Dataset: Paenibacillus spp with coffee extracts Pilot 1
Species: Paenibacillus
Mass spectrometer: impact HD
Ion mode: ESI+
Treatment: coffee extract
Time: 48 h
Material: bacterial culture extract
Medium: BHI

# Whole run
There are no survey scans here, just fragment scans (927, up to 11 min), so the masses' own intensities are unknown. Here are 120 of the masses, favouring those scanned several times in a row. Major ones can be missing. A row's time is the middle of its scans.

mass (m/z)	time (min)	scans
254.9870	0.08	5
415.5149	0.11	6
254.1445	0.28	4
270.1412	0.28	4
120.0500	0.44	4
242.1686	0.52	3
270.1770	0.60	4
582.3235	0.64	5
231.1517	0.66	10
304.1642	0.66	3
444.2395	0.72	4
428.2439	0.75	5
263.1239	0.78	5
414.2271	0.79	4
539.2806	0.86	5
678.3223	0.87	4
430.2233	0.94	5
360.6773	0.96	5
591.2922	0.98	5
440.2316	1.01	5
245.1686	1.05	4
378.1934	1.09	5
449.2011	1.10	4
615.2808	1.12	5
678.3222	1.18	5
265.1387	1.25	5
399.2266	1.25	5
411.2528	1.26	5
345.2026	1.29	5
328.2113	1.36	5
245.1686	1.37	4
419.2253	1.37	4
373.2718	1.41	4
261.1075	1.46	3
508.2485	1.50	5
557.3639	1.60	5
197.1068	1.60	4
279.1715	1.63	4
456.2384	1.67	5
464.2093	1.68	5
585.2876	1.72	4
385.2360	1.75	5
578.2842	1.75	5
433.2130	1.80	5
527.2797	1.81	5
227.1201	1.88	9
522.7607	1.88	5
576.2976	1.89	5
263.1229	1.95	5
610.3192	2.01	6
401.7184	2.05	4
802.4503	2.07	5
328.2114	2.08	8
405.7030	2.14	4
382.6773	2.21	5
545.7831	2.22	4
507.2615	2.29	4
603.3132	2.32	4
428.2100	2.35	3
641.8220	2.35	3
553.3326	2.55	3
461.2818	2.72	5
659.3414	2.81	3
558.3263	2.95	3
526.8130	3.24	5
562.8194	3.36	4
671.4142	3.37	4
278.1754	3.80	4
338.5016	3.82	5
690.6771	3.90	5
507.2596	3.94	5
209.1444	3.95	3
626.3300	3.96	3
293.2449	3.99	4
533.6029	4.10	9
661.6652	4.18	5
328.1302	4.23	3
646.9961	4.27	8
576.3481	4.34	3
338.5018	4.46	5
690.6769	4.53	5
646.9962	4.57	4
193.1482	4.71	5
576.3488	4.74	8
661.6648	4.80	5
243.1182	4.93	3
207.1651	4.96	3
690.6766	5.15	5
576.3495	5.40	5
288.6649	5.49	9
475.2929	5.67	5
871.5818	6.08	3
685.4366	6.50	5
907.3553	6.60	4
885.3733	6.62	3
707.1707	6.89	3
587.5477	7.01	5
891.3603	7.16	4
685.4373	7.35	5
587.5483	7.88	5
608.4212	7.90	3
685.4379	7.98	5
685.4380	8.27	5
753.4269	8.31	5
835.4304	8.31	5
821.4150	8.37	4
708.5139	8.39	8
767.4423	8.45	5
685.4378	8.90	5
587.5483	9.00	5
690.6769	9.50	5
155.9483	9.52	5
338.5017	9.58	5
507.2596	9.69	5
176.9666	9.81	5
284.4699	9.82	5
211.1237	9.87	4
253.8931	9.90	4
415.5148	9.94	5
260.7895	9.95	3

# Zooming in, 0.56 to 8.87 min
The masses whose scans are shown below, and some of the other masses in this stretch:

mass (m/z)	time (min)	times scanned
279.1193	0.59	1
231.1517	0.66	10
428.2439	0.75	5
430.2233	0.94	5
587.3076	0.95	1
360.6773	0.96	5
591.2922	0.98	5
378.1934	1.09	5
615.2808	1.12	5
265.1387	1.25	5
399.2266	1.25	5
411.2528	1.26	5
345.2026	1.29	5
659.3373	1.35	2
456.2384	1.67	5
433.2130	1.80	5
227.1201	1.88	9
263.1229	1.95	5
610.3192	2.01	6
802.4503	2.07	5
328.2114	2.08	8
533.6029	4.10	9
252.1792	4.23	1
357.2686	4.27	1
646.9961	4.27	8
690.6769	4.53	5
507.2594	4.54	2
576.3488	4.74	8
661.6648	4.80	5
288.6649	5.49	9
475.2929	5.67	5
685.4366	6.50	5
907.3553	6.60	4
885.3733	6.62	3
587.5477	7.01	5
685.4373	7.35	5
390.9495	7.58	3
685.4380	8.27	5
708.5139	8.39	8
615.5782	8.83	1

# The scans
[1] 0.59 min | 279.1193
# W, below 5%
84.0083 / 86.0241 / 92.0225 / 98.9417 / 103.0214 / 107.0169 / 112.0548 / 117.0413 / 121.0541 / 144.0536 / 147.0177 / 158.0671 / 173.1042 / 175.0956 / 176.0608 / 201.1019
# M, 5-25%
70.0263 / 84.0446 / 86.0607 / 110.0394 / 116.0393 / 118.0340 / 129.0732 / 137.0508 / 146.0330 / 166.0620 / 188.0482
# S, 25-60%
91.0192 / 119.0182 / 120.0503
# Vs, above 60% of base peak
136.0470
Fragments with one fitting formula: 86.0607 C4H8NO+, 84.0446 C4H6NO+.

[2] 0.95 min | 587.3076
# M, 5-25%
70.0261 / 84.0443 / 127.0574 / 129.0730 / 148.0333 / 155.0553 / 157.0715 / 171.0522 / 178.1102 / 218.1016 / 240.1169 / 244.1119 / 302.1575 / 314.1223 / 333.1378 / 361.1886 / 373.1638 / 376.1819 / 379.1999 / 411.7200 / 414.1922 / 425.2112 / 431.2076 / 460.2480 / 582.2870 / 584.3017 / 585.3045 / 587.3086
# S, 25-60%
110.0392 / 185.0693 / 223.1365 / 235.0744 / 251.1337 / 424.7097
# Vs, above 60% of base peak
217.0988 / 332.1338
Fragments with one fitting formula: 84.0443 C4H6NO+.

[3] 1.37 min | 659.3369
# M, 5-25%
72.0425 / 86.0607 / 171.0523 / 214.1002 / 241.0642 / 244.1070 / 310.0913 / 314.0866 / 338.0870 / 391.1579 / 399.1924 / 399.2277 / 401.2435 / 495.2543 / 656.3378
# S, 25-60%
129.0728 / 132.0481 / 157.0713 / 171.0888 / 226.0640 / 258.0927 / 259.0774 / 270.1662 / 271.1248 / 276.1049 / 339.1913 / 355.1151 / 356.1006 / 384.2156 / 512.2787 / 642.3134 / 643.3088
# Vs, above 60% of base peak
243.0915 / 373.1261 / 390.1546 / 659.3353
Best ion formula, uncertain: C27H47N8O11+. The call may need more than this one scan. Confidence 0.77.

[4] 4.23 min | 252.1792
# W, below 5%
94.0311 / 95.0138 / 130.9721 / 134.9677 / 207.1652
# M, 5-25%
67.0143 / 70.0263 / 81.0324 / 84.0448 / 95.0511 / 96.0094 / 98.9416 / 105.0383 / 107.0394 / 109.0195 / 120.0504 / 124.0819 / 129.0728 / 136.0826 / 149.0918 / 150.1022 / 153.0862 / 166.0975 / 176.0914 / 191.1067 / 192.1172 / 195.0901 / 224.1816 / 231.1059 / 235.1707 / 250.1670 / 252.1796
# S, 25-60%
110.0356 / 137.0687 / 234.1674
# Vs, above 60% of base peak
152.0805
Precursor loses H2O to 234.1674.

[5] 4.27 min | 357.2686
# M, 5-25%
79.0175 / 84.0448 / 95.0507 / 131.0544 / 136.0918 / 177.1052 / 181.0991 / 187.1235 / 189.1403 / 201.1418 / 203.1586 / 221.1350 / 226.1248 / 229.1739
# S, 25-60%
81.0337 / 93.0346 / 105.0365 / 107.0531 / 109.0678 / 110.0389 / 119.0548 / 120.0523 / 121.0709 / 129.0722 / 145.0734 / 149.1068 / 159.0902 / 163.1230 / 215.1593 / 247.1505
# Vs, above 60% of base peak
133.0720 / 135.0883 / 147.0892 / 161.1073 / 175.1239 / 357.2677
Fragments with one fitting formula: 149.1068 C9H13N2+, 84.0448 C4H6NO+, 81.0337 C5H5O+, 79.0175 C5H3O+. Commonly read as 84.0448 (glutamate or glutamine fragment), though other structures fit.

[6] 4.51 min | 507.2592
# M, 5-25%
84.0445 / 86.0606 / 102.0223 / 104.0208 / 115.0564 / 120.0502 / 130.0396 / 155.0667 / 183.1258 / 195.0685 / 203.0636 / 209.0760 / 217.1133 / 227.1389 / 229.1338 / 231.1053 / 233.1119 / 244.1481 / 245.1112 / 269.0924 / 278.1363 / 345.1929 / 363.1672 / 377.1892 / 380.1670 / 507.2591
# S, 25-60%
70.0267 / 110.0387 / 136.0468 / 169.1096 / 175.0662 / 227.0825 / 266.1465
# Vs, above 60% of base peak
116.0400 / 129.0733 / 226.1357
Fragments with one fitting formula: 130.0396 C7H4N3+, 86.0606 C4H8NO+, 84.0445 C4H6NO+. Commonly read as 84.0445 (glutamate or glutamine fragment), though other structures fit.

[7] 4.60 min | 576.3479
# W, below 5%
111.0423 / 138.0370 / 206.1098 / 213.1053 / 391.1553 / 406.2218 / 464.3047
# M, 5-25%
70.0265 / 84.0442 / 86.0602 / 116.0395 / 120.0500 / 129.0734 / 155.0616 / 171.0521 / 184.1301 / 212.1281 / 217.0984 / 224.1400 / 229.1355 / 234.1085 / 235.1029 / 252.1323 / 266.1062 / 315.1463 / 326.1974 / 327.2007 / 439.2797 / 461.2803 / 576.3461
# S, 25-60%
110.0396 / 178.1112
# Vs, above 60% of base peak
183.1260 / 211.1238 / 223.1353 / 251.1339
Fragments with one fitting formula: 86.0602 C4H8NO+, 84.0442 C4H6NO+.

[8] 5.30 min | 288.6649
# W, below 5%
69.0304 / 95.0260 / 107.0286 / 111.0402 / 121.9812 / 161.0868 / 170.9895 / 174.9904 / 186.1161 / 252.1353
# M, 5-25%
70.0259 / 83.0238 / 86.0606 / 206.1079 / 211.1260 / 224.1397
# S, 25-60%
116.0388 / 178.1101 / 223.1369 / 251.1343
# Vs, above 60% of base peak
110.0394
Fragments with one fitting formula: 86.0606 C4H8NO+, 83.0238 C3H3N2O+.

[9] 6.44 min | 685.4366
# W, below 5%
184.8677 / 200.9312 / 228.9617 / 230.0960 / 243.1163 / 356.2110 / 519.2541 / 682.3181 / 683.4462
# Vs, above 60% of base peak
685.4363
Ion formula C42H63NaO4P+; adduct and structure open. Another ion of the same compound would help confirm this.

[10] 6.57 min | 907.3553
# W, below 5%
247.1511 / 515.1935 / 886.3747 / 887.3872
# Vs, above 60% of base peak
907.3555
Best ion formula, uncertain: C42H60NaO20+. A better scan would help confirm this.

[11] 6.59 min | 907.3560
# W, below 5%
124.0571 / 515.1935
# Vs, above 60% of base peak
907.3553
Best ion formula, uncertain: C42H60NaO20+. A better scan would help confirm this. Confidence 0.70.

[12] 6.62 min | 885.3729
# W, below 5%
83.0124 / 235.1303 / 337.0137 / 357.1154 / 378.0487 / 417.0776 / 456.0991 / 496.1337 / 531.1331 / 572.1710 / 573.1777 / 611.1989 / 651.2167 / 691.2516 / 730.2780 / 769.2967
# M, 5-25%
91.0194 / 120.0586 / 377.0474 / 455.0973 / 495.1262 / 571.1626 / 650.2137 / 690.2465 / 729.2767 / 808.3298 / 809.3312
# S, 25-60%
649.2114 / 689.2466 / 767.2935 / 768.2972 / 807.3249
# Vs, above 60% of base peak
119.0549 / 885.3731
Best ion formula, uncertain: C42H61O20+. Another ion of the same compound would help confirm this. Confidence 0.63.

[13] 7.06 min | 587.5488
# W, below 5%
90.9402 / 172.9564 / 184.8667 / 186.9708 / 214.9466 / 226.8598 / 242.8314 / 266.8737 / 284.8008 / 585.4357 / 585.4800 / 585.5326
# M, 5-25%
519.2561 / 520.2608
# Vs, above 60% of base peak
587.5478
Reads as inorganic or metal-containing ion. A better scan would help confirm this. Confidence 0.76.

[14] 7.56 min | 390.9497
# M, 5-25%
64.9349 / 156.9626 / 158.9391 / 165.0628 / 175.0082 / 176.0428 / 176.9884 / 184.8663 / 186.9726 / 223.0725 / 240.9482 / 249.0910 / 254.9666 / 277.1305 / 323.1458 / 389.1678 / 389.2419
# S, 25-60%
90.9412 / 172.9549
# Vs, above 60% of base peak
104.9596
Reads as inorganic or metal-containing ion. Confidence 0.80.

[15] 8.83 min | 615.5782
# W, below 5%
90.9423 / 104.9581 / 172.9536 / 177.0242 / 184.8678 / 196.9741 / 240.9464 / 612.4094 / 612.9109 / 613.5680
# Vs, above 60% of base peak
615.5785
Reads as inorganic or metal-containing ion. Confidence 0.65.

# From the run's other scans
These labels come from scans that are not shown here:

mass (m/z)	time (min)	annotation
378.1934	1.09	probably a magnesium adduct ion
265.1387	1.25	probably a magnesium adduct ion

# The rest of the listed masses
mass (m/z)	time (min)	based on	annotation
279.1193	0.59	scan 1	no label
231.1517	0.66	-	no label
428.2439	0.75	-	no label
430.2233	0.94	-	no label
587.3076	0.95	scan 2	no label
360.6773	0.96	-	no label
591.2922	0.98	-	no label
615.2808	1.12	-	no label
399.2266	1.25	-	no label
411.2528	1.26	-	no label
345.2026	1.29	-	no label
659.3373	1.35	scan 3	tentatively C27H47N8O11+
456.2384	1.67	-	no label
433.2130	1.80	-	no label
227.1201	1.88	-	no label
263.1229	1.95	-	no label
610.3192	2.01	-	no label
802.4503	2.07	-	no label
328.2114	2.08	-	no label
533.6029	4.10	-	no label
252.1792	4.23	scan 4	no label
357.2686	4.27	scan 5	no label
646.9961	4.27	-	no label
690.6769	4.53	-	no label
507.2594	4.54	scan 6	no label
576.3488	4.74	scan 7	no label
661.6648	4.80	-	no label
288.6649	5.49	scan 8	no label
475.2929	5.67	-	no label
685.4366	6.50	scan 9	probably C42H63NaO4P+
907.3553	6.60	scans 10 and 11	tentatively C42H60NaO20+
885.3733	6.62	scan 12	tentatively C42H61O20+
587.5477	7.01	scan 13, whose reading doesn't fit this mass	no label
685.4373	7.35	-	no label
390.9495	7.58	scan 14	probably an inorganic or metal-containing ion
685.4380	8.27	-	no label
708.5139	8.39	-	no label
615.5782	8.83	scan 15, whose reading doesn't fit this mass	no label